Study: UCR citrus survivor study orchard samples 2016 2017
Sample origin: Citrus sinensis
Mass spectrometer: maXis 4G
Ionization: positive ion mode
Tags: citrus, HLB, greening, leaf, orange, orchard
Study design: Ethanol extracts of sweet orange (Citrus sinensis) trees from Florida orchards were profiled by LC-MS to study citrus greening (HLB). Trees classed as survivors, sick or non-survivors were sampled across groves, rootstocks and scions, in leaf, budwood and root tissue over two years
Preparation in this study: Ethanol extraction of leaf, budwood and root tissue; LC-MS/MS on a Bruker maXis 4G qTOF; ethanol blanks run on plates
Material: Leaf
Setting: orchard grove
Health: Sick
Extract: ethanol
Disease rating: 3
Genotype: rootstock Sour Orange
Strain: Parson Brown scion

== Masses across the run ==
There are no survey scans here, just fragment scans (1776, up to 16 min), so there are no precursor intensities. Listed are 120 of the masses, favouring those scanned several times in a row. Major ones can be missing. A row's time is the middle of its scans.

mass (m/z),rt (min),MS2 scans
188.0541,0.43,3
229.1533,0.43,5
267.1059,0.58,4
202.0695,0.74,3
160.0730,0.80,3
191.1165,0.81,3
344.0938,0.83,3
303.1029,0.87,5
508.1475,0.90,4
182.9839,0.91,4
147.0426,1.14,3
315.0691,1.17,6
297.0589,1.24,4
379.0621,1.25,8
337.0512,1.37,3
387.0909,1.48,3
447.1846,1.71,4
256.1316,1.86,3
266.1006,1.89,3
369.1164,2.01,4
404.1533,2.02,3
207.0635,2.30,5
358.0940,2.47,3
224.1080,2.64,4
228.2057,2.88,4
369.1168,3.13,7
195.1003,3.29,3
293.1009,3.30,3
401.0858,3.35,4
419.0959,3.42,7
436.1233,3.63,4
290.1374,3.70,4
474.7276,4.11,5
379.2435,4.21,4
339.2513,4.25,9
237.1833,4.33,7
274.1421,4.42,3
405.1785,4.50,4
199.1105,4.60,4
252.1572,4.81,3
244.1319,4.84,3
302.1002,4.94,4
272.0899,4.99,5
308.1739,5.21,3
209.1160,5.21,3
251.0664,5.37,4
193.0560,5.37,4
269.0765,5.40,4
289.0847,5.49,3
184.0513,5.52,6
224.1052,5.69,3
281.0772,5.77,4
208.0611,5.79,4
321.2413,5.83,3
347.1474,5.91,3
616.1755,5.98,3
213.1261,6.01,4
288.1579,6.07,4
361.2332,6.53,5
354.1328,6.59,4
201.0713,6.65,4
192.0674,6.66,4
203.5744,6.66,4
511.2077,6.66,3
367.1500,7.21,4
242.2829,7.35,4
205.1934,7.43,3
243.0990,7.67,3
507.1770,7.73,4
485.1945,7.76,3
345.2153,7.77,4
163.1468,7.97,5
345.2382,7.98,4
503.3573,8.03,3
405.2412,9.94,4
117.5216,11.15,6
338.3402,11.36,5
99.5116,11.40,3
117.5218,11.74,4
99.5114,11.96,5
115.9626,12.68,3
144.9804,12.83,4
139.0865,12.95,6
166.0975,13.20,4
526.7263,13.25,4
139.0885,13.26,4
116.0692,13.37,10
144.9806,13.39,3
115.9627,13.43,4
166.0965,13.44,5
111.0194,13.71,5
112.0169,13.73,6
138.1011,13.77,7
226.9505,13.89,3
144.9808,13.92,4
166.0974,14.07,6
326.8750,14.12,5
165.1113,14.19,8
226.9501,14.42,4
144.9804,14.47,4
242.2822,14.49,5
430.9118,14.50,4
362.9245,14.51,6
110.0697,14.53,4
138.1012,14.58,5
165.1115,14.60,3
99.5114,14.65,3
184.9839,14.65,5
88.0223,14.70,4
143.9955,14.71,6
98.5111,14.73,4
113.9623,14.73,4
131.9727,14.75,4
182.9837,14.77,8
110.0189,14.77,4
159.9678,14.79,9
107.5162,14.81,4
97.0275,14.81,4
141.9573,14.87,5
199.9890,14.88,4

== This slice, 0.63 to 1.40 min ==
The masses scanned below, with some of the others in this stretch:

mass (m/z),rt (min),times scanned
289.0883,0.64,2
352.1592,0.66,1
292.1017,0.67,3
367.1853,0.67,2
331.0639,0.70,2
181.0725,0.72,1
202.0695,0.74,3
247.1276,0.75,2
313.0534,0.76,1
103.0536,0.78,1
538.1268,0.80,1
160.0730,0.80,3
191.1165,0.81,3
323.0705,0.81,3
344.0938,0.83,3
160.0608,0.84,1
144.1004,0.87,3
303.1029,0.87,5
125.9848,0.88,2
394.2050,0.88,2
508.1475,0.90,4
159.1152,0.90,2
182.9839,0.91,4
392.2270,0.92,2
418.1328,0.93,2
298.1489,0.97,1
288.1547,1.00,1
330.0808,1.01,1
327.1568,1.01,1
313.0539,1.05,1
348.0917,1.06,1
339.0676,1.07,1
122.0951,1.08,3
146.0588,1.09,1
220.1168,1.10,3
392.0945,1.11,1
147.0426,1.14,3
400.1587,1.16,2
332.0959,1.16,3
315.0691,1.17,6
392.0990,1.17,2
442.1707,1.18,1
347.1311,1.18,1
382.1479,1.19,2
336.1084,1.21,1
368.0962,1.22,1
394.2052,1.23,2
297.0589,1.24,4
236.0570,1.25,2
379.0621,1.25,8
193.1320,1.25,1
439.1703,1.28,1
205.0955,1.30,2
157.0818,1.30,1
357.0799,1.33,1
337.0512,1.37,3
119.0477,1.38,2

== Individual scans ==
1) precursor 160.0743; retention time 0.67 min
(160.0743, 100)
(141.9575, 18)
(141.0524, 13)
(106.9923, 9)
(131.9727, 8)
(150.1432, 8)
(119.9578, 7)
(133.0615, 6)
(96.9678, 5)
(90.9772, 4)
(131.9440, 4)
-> Ion formula C10H10NO+; adduct and structure open. This scan alone may not settle the call.

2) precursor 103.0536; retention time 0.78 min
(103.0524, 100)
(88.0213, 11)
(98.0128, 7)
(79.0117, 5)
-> Ion formula probably C8H7+.

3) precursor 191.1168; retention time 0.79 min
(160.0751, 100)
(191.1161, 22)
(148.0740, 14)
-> Ion C11H15N2O+, likely [M+H]+ of C11H14N2O; structure open. Likely class: Indoles and derivatives. This scan alone may not settle the call.
Candidates for C11H14N2O [M+H]+, with the chance of each:
N-Methylserotonin, CNCCc1c[nH]c2ccc(O)cc12: 0.22
Norpsilocin, CNCCc1c[nH]c2cccc(O)c12: 0.06
alline, CN1CCC2(O)c3ccccc3NC12: 0.04
something else: 0.68
Peak formulas, by exact mass:
148.0740: C9H10NO+ loss of C2H5N
160.0751: C10H10NO+ loss of CH5N
191.1161: C11H15N2O+ (precursor)

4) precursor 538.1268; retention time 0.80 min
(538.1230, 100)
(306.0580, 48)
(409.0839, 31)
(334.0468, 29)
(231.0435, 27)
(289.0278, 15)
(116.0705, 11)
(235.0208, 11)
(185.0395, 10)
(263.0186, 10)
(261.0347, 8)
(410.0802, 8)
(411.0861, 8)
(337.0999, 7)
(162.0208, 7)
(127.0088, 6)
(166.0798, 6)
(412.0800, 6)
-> Neutral losses: C5H7NO3 to 409.0839. Low-mass fragments fit 116.0705 C5H10NO2+. No confident formula. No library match.

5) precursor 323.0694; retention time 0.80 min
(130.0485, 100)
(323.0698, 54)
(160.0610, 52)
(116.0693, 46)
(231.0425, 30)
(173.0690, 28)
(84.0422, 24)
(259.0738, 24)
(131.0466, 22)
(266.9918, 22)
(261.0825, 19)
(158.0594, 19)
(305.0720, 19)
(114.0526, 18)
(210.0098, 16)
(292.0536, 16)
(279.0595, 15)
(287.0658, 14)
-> Low-mass fragments fit 130.0485 C5H8NO3+, 116.0693 C5H10NO2+. No confident formula. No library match.

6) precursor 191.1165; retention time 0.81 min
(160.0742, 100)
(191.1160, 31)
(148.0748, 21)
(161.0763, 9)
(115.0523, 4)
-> [M+H]+ of C11H14N2O, probably N-Methylserotonin, CNCCc1c[nH]c2ccc(O)cc12.
Candidates for C11H14N2O [M+H]+, with the chance of each:
N-Methylserotonin, CNCCc1c[nH]c2ccc(O)cc12: 0.76
something else: 0.24
Peak formulas, by exact mass:
115.0523: C9H7+ loss of C2H8N2O
148.0748: C9H10NO+ loss of C2H5N
160.0742: C10H10NO+ loss of CH5N
191.1160: C11H15N2O+ (precursor)

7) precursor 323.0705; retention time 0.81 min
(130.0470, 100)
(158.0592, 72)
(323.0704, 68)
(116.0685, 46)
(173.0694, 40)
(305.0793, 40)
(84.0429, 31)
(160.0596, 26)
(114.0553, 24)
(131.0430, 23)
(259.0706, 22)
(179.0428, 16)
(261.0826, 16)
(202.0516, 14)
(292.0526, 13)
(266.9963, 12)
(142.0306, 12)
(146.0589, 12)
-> Low-mass fragments fit 116.0685 C5H10NO2+, 84.0429 C4H6NO+. No confident formula. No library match.

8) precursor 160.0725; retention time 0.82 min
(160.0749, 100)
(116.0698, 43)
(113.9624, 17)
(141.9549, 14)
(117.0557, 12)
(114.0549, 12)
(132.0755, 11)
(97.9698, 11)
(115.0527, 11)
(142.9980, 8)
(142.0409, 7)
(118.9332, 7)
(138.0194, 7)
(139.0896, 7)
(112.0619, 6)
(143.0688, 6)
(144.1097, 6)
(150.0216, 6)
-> Low-mass fragments fit 116.0698 C5H10NO2+, 115.0527 C9H7+, 114.0549 C5H8NO2+. No confident formula. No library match.

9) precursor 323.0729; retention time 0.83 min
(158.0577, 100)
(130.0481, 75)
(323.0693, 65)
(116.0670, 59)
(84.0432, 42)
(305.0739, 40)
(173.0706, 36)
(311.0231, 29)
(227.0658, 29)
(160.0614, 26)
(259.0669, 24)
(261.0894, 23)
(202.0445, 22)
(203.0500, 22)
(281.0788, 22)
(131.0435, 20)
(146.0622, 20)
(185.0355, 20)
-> Low-mass fragments fit 130.0481 C5H8NO3+, 84.0432 C4H6NO+. No confident formula. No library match.

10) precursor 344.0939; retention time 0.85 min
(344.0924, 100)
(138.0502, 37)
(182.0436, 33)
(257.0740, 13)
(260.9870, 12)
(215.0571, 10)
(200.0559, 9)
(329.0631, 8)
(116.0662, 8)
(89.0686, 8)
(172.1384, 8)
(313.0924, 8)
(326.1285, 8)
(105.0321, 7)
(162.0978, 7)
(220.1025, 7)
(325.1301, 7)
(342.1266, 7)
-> No confident formula. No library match.

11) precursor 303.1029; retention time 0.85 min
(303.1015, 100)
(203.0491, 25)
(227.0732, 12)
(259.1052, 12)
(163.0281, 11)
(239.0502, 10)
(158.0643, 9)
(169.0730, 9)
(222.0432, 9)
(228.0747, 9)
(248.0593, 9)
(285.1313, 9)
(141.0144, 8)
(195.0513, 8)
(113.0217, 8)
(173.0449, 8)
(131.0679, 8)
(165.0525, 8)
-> Low-mass fragments fit 113.0217 C5H5O3+. No confident formula. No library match.

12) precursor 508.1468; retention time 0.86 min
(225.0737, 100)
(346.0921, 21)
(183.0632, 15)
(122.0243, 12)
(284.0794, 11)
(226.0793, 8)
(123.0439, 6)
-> Ion C20H30NO12S+, likely [M+H]+ of C20H29NO12S; structure open.
Candidates for C20H29NO12S [M+H]+, with the chance of each:
COc1cc(C(CC(=O)O)SCC(N)C(=O)OC2OC(CO)C(O)C(O)C2O)cc(OC)c1O (in silico): 0.11
COc1cc(C(CC(=O)OC2OC(CO)C(O)C(O)C2O)SCC(N)C(=O)O)cc(OC)c1O (in silico): 0.03
something else: 0.86
Peak formulas, by exact mass:
183.0632: C9H11O4+
225.0737: C11H13O5+
346.0921: C14H20NO7S+

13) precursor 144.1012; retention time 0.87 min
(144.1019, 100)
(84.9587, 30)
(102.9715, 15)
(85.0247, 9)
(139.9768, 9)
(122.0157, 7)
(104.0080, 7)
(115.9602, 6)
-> Ion formula probably C7H14NO2+.

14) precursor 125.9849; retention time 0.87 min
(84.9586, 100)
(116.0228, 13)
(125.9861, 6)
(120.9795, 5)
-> Likely calcium adduct ion: CaC3H4NO2+. This scan alone may not settle the call.

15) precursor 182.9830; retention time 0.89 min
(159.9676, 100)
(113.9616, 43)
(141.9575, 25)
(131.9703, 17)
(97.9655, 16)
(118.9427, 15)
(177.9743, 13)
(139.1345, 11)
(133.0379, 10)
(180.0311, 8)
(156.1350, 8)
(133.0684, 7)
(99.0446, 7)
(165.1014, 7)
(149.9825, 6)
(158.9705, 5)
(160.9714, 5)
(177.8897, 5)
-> Reads as inorganic or metal-containing ion.

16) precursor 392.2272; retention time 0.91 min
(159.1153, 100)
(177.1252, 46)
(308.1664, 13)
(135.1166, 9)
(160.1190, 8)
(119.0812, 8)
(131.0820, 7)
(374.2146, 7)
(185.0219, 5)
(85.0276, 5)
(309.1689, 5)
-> Low-mass fragments fit 159.1153 C12H15+, 85.0276 C4H5O2+. No confident formula. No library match.

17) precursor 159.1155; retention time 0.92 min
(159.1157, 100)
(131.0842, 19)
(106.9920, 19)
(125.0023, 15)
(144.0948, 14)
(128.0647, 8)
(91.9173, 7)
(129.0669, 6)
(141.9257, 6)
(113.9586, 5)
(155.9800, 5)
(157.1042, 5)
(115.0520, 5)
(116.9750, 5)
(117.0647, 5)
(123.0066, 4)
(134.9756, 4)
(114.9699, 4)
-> Ion formula probably C12H15+.

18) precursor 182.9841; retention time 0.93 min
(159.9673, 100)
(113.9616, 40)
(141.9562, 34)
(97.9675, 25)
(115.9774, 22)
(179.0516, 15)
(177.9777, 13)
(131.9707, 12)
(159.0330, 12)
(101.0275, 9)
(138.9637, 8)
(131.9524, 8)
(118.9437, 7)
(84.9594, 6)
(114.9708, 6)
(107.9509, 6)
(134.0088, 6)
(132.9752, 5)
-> Reads as inorganic or metal-containing ion.

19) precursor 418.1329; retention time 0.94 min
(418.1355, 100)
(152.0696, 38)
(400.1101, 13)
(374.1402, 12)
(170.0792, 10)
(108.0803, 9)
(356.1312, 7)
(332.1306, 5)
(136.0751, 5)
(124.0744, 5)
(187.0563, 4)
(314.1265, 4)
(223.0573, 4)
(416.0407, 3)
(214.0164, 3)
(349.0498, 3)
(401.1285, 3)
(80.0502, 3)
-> Neutral losses: C3H2O3 to 332.1306. Low-mass fragments fit 152.0696 C8H10NO2+, 136.0751 C8H10NO+, 108.0803 C7H10N+. No confident formula. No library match.

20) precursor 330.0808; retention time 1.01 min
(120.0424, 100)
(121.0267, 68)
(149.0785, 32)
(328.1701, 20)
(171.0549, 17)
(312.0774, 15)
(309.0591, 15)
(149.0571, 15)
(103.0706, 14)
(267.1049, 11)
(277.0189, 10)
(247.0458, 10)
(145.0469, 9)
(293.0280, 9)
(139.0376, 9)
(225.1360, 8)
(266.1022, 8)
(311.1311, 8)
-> No confident formula. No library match.

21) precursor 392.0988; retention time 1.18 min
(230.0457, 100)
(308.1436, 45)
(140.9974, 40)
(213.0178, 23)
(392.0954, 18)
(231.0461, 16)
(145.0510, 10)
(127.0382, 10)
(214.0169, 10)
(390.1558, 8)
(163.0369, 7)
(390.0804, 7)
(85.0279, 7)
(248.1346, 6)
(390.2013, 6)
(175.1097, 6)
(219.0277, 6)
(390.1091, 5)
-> Neutral losses: C6H10O5 to 230.0457. Low-mass fragments fit 127.0382 C6H7O3+, 85.0279 C4H5O2+. No confident formula. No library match.

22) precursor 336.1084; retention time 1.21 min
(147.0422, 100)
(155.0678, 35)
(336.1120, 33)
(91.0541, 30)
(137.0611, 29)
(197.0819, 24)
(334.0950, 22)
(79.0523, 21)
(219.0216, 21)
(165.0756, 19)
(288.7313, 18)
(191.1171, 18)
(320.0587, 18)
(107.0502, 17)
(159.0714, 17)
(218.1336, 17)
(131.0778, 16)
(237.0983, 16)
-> Low-mass fragments fit 91.0541 C7H7+. No confident formula. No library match.

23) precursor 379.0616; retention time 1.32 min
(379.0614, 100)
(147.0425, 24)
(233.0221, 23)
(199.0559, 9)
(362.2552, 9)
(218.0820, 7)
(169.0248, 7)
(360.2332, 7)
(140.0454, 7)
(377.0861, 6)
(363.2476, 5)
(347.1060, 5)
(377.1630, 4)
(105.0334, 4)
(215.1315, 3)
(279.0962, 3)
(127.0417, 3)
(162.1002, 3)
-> [M+Na]+ of C15H16O10; a weak lead is Coumaroyl + C6H9O8, O=C(C=Cc1ccc(O)cc1)OC(C(=O)O)C(O)C(O)C(O)C(=O)O or something close to it.

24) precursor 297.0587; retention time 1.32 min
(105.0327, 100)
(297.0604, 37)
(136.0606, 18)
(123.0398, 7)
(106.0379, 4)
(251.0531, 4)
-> Ion formula probably C13H13O8+. This scan alone may not settle the call.
Peak formulas, by exact mass:
105.0327: C7H5O+
251.0531: C12H11O6+ loss of CH2O2
297.0604: C13H13O8+ (precursor)

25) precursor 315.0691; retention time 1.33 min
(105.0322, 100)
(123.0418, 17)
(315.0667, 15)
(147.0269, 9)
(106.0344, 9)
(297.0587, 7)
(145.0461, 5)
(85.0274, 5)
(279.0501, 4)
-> Tentatively 2-benzoyloxy-3,4,5-trihydroxyhexanedioic acid, O=C(OC(C(=O)O)C(O)C(O)C(O)C(=O)O)c1ccccc1 (C13H14O9, [M+H]+).
Candidates for C13H14O9 [M+H]+, with the chance of each:
2-benzoyloxy-3,4,5-trihydroxyhexanedioic acid, O=C(OC(C(=O)O)C(O)C(O)C(O)C(=O)O)c1ccccc1: 0.64
something else: 0.36
Peak formulas, by exact mass:
85.0274: C4H5O2+
105.0322: C7H5O+
147.0269: C5H7O5+
297.0587: C13H13O8+ loss of H2O
315.0667: C13H15O9+ (precursor)

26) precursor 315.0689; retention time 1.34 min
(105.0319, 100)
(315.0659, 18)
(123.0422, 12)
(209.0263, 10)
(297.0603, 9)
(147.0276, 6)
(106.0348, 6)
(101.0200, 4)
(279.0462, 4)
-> Tentatively 2-benzoyloxy-3,4,5-trihydroxyhexanedioic acid, O=C(OC(C(=O)O)C(O)C(O)C(O)C(=O)O)c1ccccc1 (C13H14O9, [M+H]+).
Candidates for C13H14O9 [M+H]+, with the chance of each:
2-benzoyloxy-3,4,5-trihydroxyhexanedioic acid, O=C(OC(C(=O)O)C(O)C(O)C(O)C(=O)O)c1ccccc1: 0.63
something else: 0.37
Peak formulas, by exact mass:
105.0319: C7H5O+
123.0422: C7H7O2+
147.0276: C5H7O5+
209.0263: C6H9O8+
279.0462: C13H11O7+ loss of 2 H2O
315.0659: C13H15O9+ (precursor)

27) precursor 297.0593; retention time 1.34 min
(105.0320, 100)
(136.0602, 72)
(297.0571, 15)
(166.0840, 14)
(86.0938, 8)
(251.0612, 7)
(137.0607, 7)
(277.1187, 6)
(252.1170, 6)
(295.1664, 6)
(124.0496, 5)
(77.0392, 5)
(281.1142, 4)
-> Elutes with scan 25, and the two masses fit one molecule, C13H14O9, as [M+H]+ there and [M+H-H2O]+ here. So this ion is probably C13H13O8+.
Peak formulas, by exact mass:
105.0320: C7H5O+
297.0571: C13H13O8+ (precursor)

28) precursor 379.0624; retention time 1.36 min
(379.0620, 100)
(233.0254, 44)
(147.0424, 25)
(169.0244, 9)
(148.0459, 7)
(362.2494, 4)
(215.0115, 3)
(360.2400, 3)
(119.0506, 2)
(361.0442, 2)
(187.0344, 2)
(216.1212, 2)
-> Ion C15H16NaO10+, likely [M+Na]+ of C15H16O10; structure open. This scan alone may not settle the call.
Candidates for C15H16O10 [M+Na]+, with the chance of each:
Coumaroyl + C6H9O8, O=C(C=Cc1ccc(O)cc1)OC(C(=O)O)C(O)C(O)C(O)C(=O)O: 0.16
something else: 0.84
Peak formulas, by exact mass:
147.0424: C9H7O2+
169.0244: C9H6NaO2+
187.0344: C9H8NaO3+
233.0254: C6H10NaO8+
379.0620: C15H16NaO10+ (precursor)

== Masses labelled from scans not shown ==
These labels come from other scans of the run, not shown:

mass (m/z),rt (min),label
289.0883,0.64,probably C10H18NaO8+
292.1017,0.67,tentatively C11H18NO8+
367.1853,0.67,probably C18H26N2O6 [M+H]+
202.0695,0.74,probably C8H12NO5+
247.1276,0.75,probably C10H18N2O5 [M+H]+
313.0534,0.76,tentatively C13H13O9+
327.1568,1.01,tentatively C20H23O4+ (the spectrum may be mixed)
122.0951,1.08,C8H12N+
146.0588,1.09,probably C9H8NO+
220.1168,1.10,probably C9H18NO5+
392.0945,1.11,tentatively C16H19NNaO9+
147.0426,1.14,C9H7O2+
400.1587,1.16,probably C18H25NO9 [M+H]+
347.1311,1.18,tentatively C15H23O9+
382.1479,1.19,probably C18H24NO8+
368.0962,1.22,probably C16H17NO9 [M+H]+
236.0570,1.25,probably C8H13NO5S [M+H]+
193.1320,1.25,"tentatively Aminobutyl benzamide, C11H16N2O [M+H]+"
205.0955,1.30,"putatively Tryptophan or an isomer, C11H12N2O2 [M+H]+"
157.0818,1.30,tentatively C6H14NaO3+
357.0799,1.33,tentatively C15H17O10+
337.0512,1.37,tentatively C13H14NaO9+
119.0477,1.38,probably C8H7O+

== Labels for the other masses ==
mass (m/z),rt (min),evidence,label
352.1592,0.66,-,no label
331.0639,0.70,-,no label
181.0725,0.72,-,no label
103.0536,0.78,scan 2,tentatively C8H7+
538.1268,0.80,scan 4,no label
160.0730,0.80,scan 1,probably C10H10NO+
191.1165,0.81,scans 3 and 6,"likely N-Methylserotonin, C11H14N2O [M+H]+"
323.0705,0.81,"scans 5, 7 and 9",no label
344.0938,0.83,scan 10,no label
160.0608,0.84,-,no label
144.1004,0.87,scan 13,tentatively C7H14NO2+
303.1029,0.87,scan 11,no label
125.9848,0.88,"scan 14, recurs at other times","probably a calcium adduct ion (perhaps background, or a peak's tail)"
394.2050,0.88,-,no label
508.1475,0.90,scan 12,probably C20H29NO12S [M+H]+
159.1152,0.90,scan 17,tentatively C12H15+
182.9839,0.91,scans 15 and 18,probably an inorganic or metal-containing ion
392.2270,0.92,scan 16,no label
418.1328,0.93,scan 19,no label
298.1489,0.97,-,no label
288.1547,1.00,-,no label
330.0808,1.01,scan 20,no label
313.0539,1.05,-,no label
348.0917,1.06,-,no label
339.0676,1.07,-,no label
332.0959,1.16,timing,probably [M+NH4]+ of the molecule that gives 315.0691 (C13H14O9)
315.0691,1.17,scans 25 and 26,"tentatively 2-benzoyloxy-3,4,5-trihydroxyhexanedioic acid, C13H14O9 [M+H]+"
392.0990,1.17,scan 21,no label
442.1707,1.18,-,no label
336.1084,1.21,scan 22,no label
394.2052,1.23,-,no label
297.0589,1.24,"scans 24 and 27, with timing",probably [M+H-H2O]+ of the molecule that gives 315.0691 (C13H14O9)
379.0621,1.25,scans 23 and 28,"tentatively Coumaroyl + C6H9O8 or an isomer, C15H16O10 [M+Na]+"
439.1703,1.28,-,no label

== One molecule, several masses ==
- At 1.17 min, 3 masses probably come from one molecule, tentatively 2-benzoyloxy-3,4,5-trihydroxyhexanedioic acid (C13H14O9): 315.0691 [M+H]+, 332.0959 [M+NH4]+ and 297.0589 [M+H-H2O]+.